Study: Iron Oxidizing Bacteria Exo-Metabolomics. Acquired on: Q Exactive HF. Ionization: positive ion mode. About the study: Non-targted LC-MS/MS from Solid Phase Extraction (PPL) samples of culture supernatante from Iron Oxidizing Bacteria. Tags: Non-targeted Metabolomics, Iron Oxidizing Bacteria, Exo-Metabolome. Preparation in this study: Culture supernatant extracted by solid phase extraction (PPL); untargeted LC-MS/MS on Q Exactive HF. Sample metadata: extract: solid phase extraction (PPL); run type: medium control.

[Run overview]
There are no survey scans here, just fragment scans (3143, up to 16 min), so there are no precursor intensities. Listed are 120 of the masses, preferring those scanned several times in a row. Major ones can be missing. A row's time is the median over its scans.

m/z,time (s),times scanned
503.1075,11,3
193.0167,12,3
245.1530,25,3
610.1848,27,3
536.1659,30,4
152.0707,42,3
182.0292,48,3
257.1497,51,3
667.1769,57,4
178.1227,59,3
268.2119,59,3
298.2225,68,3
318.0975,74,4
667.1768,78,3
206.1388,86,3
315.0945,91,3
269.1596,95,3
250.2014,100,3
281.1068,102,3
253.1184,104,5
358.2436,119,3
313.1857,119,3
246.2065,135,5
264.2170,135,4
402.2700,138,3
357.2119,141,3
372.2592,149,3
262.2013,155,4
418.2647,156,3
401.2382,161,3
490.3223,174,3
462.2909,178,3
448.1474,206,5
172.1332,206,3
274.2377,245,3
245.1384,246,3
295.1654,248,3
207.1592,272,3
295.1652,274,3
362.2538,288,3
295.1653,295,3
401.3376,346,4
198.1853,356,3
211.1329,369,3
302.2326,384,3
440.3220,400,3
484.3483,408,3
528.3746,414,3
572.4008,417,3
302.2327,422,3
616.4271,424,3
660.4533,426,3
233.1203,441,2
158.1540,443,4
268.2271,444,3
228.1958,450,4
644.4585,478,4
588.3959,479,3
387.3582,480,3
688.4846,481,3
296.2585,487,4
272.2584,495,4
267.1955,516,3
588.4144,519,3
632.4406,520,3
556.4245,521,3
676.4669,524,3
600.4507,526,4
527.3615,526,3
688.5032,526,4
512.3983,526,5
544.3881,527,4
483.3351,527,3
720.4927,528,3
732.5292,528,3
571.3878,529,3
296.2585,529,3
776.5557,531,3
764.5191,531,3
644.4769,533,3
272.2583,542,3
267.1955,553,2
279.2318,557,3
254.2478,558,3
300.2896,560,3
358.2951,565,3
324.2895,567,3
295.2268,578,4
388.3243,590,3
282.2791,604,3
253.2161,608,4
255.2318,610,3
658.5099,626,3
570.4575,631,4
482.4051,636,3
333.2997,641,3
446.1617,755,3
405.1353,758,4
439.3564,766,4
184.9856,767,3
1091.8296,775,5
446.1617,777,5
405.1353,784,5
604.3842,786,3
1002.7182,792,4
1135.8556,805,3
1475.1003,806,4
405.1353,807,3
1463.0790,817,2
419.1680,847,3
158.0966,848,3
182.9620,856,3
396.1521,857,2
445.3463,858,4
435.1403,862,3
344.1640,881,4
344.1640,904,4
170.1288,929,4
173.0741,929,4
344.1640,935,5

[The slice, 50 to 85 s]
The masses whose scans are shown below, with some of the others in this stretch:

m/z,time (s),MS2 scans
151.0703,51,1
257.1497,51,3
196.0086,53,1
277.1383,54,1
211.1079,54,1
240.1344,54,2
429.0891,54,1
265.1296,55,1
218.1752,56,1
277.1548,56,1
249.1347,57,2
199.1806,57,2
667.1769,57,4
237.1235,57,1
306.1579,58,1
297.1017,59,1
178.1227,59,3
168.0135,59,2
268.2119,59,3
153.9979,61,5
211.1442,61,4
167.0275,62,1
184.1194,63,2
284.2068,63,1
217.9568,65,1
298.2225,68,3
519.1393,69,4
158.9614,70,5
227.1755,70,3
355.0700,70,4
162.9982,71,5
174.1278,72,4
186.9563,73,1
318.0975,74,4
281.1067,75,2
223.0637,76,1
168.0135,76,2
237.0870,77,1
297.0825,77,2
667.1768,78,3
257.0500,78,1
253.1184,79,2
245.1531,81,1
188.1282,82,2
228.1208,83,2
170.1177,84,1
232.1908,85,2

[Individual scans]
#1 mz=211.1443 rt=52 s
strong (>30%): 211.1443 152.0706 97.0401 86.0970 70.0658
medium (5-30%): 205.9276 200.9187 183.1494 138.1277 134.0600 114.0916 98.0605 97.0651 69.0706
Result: [M+H]+ of C11H18N2O2; a weak lead is Cyclo(proline-leucine), CC(C)CC1NC(=O)C2CCCN2C1=O or something close to it. (p = 0.52). Likely class: Carboxylic acids and derivatives.
Assigned peaks: 69.0706 C5H9+; 70.0658 C4H8N+; 86.0970 C5H12N+; 97.0401 C4H5N2O+; 97.0651 C6H9O+; 98.0605 C5H8NO+; 114.0916 C6H12NO+ (C5H7NO lost); 134.0600 C8H8NO+; 138.1277 C9H16N+ (C2H3NO2 lost); 152.0706 C8H10NO2+ (C3H9N lost); 183.1494 C10H19N2O+ (CO lost); 211.1443 C11H19N2O2+ (precursor)
Chance of each structure for C11H18N2O2 [M+H]+: 33% Cyclo(proline-leucine), CC(C)CC1NC(=O)C2CCCN2C1=O; 67% none of these

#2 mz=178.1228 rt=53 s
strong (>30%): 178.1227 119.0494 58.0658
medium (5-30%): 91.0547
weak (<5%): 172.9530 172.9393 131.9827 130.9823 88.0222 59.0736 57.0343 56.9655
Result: The ion is C11H16NO+. (p = 1.00).
Assigned peaks: 58.0658 C3H8N+; 91.0547 C7H7+ (C4H9NO lost); 119.0494 C8H7O+ (C3H9N lost); 178.1227 C11H16NO+ (precursor)
Chance of each structure for C11H16NO [M]+: 34% (3-formylphenyl)methyl-trimethylazanium, C[N+](C)(C)Cc1cccc(C=O)c1; 27% (2-formylphenyl)methyl-trimethylazanium, C[N+](C)(C)Cc1ccccc1C=O; 16% trimethyl(phenacyl)azanium, C[N+](C)(C)CC(=O)c1ccccc1; 4% (4-formylphenyl)methyl-trimethylazanium, C[N+](C)(C)Cc1ccc(C=O)cc1; 19% none of these

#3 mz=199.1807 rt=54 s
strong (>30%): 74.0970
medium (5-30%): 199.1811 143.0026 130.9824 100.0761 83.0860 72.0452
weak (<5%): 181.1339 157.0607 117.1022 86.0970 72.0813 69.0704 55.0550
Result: The ion is C11H23N2O+. (p = 1.00). Likely class: Organic carbonic acids and derivatives. May be an in-source fragment.
Assigned peaks: 69.0704 C5H9+; 72.0452 C3H6NO+; 74.0970 C4H12N+; 83.0860 C6H11+; 100.0761 C5H10NO+ (C6H13N lost); 199.1811 C11H23N2O+ (precursor)

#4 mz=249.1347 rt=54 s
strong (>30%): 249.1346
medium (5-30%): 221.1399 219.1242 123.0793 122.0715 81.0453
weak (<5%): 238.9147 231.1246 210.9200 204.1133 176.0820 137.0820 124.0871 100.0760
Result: The ion is C12H17N4O2+. (p = 0.98). Likely class: Diazines.
Assigned peaks: 81.0453 C4H5N2+; 100.0760 C5H10NO+; 122.0715 C6H8N3+; 123.0793 C6H9N3+•; 124.0871 C6H10N3+; 137.0820 C6H9N4+; 176.0820 C9H10N3O+ (C3H7NO lost); 204.1133 C11H14N3O+ (CH3NO lost); 219.1242 C11H15N4O+ (CH2O lost); 231.1246 C12H15N4O+ (H2O lost); 249.1346 C12H17N4O2+ (precursor)

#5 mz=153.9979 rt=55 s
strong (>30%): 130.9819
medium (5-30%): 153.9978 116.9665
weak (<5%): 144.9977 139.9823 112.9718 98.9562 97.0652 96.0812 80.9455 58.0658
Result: Reads as inorganic or metal-containing ion. (p = 0.80)

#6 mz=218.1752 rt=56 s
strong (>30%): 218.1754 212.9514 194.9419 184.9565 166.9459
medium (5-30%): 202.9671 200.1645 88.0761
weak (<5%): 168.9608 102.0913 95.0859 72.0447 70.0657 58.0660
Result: Best ion formula, uncertain: C11H24NO3+. This ion alone may not settle the call. Some main peaks are unassigned, so the spectrum may be mixed.

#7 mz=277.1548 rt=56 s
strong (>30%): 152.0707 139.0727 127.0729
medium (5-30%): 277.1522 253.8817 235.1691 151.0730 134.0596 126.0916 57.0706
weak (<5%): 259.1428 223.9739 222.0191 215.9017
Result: Fragments with one fitting formula: 152.0707 C8H10NO2+, 126.0916 C7H12NO+.

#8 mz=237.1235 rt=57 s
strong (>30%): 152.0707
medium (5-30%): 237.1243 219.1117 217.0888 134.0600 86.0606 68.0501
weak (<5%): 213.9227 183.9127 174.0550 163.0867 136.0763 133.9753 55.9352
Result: Ion C12H17N2O3+, likely [M+H]+ of C12H16N2O3; structure open. (p = 0.90).
Assigned peaks: 68.0501 C4H6N+; 86.0606 C4H8NO+; 134.0600 C8H8NO+; 152.0707 C8H10NO2+ (C4H7NO lost); 237.1243 C12H17N2O3+ (precursor)

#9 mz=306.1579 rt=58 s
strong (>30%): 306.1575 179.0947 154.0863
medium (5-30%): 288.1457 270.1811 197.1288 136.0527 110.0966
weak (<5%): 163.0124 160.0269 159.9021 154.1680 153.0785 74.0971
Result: Candidate ion formulas, none certain: C12H25N3O4P+, score 0.40; C13H25ClN3O3+, score 0.15. Mass differences fit HCl to 270.1811. Fragments with one fitting formula: 154.0863 C8H12NO2+, 110.0966 C7H12N+, 74.0971 C4H12N+.

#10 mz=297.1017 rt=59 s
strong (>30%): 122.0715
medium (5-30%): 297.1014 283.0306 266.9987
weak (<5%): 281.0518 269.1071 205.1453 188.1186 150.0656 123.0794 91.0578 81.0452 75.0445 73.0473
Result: Best ion formula, uncertain: C12H17N4O3S+. (p = 0.78).
Assigned peaks: 81.0452 C4H5N2+; 91.0578 C4H11S+; 122.0715 C6H8N3+; 269.1071 C11H17N4O2S+ (CO lost); 297.1014 C12H17N4O3S+ (precursor)

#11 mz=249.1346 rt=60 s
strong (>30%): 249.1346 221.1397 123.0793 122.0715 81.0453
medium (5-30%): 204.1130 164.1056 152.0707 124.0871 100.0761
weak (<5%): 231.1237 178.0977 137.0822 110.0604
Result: Ion C12H17N4O2+, likely [M+H]+ of C12H16N4O2; structure open. (p = 0.85).
Assigned peaks: 81.0453 C4H5N2+; 100.0761 C5H10NO+; 122.0715 C6H8N3+; 123.0793 C6H9N3+•; 124.0871 C6H10N3+; 137.0822 C6H9N4+; 152.0707 C8H10NO2+ (C4H7N3 lost); 178.0977 C9H12N3O+ (C3H5NO lost); 204.1130 C11H14N3O+ (CH3NO lost); 249.1346 C12H17N4O2+ (precursor)
Chance of each structure for C12H16N4O2 [M+H]+: 13% CC(=CC=CO)N(C=O)Cc1cnc(C)nc1N (in silico); 87% none of these

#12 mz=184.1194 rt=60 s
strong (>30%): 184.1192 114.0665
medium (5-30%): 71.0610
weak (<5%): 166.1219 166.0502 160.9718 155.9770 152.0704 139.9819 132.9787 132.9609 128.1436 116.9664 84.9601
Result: [M+H]+ of C7H13N5O; a weak lead is Simazine-2-hydroxy, CCNc1nc(O)nc(NCC)n1 or something close to it. (p = 0.64).
Assigned peaks: 71.0610 C3H7N2+; 114.0665 C4H8N3O+ (C3H6N2 lost); 184.1192 C7H14N5O+ (precursor)
Chance of each structure for C7H13N5O [M+H]+: 30% Simazine-2-hydroxy, CCNc1nc(O)nc(NCC)n1; 70% none of these

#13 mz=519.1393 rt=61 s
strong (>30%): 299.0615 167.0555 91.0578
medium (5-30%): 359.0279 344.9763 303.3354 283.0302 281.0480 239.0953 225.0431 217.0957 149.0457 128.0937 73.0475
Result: Reads as siloxane background ion. (p = 0.95)

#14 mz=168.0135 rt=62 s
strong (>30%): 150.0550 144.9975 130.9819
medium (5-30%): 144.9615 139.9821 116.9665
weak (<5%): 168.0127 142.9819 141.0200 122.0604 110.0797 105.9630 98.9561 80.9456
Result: Reads as inorganic or metal-containing ion. This scan alone may not settle the call. (p = 0.78)

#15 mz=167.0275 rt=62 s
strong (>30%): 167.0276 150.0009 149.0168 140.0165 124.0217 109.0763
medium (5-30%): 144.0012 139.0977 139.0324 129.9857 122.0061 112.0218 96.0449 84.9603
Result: Best ion formula, uncertain: C7H7N2OS+. (p = 0.60).
Assigned peaks: 96.0449 C5H6NO+ (C2HNS lost); 112.0218 C5H6NS+ (C2HNO lost); 122.0061 C6H4NS+ (CH3NO lost); 124.0217 C6H6NS+ (HNCO lost); 139.0324 C6H7N2S+ (CO lost); 140.0165 C6H6NOS+ (HCN lost); 149.0168 C7H5N2S+ (H2O lost); 150.0009 C7H4NOS+ (NH3 lost); 167.0276 C7H7N2OS+ (precursor)
Chance of each structure for C7H6N2OS [M+H]+: 12% 2-amino-1,3-benzothiazol-4-ol, Nc1nc2c(O)cccc2s1; 88% none of these

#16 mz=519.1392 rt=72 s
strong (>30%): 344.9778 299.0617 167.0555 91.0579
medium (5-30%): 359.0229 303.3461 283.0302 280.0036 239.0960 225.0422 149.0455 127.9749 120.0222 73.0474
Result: Reads as siloxane background ion. (p = 0.95)

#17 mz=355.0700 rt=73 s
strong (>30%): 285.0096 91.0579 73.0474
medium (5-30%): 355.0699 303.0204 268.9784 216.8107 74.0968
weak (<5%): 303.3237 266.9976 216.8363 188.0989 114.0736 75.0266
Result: Reads as siloxane background ion. (p = 0.95)

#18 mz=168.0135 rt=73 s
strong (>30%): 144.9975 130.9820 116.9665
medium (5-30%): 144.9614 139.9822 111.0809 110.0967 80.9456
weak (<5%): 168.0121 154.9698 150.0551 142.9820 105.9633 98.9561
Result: Reads as inorganic or metal-containing ion. (p = 0.80)

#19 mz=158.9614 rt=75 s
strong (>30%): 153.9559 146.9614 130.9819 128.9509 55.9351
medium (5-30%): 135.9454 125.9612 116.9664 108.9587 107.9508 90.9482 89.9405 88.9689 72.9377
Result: Reads as salt cluster ion. (p = 0.80)

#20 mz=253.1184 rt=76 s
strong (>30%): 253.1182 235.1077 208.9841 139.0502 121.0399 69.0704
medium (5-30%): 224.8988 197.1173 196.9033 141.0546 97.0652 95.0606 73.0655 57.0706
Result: Ion C12H17N2O4+, likely [M+H]+ of C12H16N2O4; structure open. (p = 0.90).
Assigned peaks: 57.0706 C4H9+; 69.0704 C5H9+; 73.0655 C4H9O+; 95.0606 C5H7N2+; 97.0652 C6H9O+; 121.0399 C6H5N2O+; 139.0502 C6H7N2O2+; 197.1173 C11H17O3+ (CN2O lost); 235.1077 C12H15N2O3+ (H2O lost); 253.1182 C12H17N2O4+ (precursor)

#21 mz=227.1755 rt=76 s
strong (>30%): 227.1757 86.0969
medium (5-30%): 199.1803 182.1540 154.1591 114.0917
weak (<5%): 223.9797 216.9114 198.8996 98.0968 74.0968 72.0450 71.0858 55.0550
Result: [M+H]+ of C12H22N2O2; a weak lead is Cyclo(L-leucyl-leucyl), CC(C)CC1NC(=O)C(CC(C)C)NC1=O or something close to it. (p = 0.52).
Assigned peaks: 72.0450 C3H6NO+; 86.0969 C5H12N+; 114.0917 C6H12NO+; 154.1591 C10H20N+ (C2H3NO2 lost); 182.1540 C11H20NO+ (CH3NO lost); 199.1803 C11H23N2O+ (CO lost); 227.1757 C12H23N2O2+ (precursor)
Chance of each structure for C12H22N2O2 [M+H]+: 37% Cyclo(L-leucyl-leucyl), CC(C)CC1NC(=O)C(CC(C)C)NC1=O; 4% Cyclo-(Leu-Ile), CCC(C)C1N=C(O)C(CC(C)C)N=C1O; 59% none of these

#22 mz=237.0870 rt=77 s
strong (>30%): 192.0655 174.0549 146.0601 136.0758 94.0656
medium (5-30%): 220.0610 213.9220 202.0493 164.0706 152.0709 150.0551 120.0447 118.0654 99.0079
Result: [M+H]+, C11H12N2O4, NC(CC(=O)c1ccccc1NC=O)C(=O)O, Formylkynurenine [level 2].
Assigned peaks: 94.0656 C6H8N+; 99.0079 C4H3O3+; 118.0654 C8H8N+; 120.0447 C7H6NO+ from *c1ccccc1NC=O; 136.0758 C8H10NO+; 146.0601 C9H8NO+ (C2H5NO3 lost); 150.0551 C8H8NO2+ from *C(=O)c1ccccc1NC=O; 164.0706 C9H10NO2+ from *CC(=O)c1ccccc1NC=O; 174.0549 C10H8NO2+ (CH5NO2 lost); 192.0655 C10H10NO3+ (CH3NO lost); 220.0610 C11H10NO4+ (NH3 lost)

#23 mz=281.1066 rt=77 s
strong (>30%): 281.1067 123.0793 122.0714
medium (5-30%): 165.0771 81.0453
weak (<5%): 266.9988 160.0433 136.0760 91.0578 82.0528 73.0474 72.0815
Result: [M+H]+ of C12H16N4O2S; best candidate, uncertain: Cc1ncc(Cn2c(C)c(CCO)sc2=O)c(N)n1. (p = 0.66).
Assigned peaks: 81.0453 C4H5N2+; 122.0714 C6H8N3+; 123.0793 C6H9N3+•; 165.0771 C7H9N4O+; 281.1067 C12H17N4O2S+ (precursor)
Chance of each structure for C12H16N4O2S [M+H]+: 66% Cc1ncc(Cn2c(C)c(CCO)sc2=O)c(N)n1; 34% none of these

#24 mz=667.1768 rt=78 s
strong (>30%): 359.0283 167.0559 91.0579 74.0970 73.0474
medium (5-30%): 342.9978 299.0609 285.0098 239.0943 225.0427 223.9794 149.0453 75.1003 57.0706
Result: Reads as siloxane background ion. (p = 0.95)

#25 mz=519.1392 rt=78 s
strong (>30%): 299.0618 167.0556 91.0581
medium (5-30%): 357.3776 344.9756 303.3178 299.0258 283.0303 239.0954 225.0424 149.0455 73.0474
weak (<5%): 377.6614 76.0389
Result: Reads as siloxane background ion. (p = 0.95)

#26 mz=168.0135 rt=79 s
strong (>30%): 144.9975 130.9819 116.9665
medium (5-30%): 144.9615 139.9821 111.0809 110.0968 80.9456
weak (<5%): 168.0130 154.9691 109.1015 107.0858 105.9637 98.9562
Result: Reads as inorganic or metal-containing ion. (p = 0.80)

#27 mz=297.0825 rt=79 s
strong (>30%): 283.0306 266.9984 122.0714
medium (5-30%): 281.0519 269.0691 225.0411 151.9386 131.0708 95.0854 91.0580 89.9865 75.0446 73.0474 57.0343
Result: Comes out with scan 20, and the two masses fit one molecule, C12H16N2O4, as [M+H]+ there and [M+2Na-H]+ here. Without that clue: Likely iron adduct ion: FeC10H25O4S+. (p = 0.68)

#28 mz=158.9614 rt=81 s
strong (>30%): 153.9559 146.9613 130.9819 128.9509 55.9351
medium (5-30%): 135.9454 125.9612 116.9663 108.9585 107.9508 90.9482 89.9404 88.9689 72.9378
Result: Reads as salt cluster ion. (p = 0.80)

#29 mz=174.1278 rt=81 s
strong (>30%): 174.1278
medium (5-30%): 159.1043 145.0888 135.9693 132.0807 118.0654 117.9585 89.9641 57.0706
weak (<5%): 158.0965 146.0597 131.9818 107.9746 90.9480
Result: The ion is C12H16N+. (p = 1.00).
Assigned peaks: 57.0706 C4H9+; 118.0654 C8H8N+ (C4H8 lost); 132.0807 C9H10N+ (C3H6 lost); 145.0888 C10H11N+•; 158.0965 C11H12N+ (CH4 lost); 159.1043 C11H13N+•; 174.1278 C12H16N+ (precursor)

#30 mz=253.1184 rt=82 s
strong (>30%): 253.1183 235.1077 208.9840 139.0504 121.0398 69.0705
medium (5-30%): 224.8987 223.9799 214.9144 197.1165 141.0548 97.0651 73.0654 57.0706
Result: Ion C12H17N2O4+, likely [M+H]+ of C12H16N2O4; structure open. (p = 0.90).
Assigned peaks: 57.0706 C4H9+; 69.0705 C5H9+; 73.0654 C4H9O+; 97.0651 C6H9O+; 121.0398 C6H5N2O+; 139.0504 C6H7N2O2+; 235.1077 C12H15N2O3+ (H2O lost); 253.1183 C12H17N2O4+ (precursor)

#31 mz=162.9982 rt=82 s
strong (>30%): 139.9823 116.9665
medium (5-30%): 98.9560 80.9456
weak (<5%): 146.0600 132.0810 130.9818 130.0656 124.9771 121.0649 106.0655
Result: Reads as inorganic or metal-containing ion. (p = 0.80)

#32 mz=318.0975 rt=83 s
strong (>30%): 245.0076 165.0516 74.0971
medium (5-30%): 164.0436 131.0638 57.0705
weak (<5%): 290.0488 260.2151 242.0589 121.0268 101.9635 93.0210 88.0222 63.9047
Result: Fragments with one fitting formula: 74.0971 C4H12N+, 57.0705 C4H9+.

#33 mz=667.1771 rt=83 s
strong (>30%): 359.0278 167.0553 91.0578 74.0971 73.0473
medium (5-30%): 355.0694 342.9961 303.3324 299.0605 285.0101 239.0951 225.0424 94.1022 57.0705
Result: Reads as siloxane background ion. (p = 0.95)

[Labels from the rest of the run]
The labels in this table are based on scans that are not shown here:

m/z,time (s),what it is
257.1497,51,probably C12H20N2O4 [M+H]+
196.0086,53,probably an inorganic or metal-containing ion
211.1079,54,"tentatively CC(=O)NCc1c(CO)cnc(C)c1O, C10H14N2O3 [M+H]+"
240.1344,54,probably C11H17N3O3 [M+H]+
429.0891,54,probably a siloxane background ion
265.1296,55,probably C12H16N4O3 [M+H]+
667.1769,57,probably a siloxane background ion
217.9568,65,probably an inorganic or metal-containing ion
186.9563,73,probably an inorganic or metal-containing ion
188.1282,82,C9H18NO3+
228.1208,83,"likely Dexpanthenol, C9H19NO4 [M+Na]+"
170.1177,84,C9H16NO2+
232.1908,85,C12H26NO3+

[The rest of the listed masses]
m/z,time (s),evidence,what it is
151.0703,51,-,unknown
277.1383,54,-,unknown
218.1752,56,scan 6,tentatively C11H24NO3+ (the spectrum may be mixed)
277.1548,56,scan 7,unknown
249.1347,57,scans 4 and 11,probably C12H16N4O2 [M+H]+
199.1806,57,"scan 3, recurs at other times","C11H23N2O+ (perhaps background, or a peak's tail)"
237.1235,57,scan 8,probably C12H16N2O3 [M+H]+
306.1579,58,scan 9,unknown
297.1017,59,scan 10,tentatively C12H17N4O3S+
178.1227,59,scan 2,C11H16NO+
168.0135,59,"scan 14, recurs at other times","probably an inorganic or metal-containing ion (perhaps background, or a peak's tail)"
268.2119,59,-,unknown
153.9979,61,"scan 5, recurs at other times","probably an inorganic or metal-containing ion (perhaps background, or a peak's tail)"
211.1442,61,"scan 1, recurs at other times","tentatively Cyclo(proline-leucine) or an isomer, C11H18N2O2 [M+H]+ (perhaps background, or a peak's tail)"
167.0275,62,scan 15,tentatively C7H7N2OS+
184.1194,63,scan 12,"tentatively Simazine-2-hydroxy or an isomer, C7H13N5O [M+H]+"
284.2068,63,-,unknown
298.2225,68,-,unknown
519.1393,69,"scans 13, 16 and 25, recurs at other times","probably a siloxane background ion (perhaps background, or a peak's tail)"
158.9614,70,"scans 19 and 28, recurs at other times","probably a salt cluster ion (perhaps background, or a peak's tail)"
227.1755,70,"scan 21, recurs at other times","tentatively Cyclo(L-leucyl-leucyl) or an isomer, C12H22N2O2 [M+H]+ (perhaps background, or a peak's tail)"
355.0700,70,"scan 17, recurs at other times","probably a siloxane background ion (perhaps background, or a peak's tail)"
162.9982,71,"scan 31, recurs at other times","probably an inorganic or metal-containing ion (perhaps background, or a peak's tail)"
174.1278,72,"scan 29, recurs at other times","C12H16N+ (perhaps background, or a peak's tail)"
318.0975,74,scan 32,unknown
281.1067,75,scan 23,"tentatively Cc1ncc(Cn2c(C)c(CCO)sc2=O)c(N)n1, C12H16N4O2S [M+H]+"
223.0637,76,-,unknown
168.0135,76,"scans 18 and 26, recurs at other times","probably an inorganic or metal-containing ion (perhaps background, or a peak's tail)"
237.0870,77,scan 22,"putatively Formylkynurenine, C11H12N2O4 [M+H]+"
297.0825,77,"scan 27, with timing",probably [M+2Na-H]+ of the molecule that gives 253.1184 (C12H16N2O4)
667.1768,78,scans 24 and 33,probably a siloxane background ion
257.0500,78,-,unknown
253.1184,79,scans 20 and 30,probably C12H16N2O4 [M+H]+
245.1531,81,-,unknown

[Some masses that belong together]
- At 79 s, 2 masses probably come from one molecule, C12H16N2O4: 253.1184 [M+H]+ and 297.0825 [M+2Na-H]+.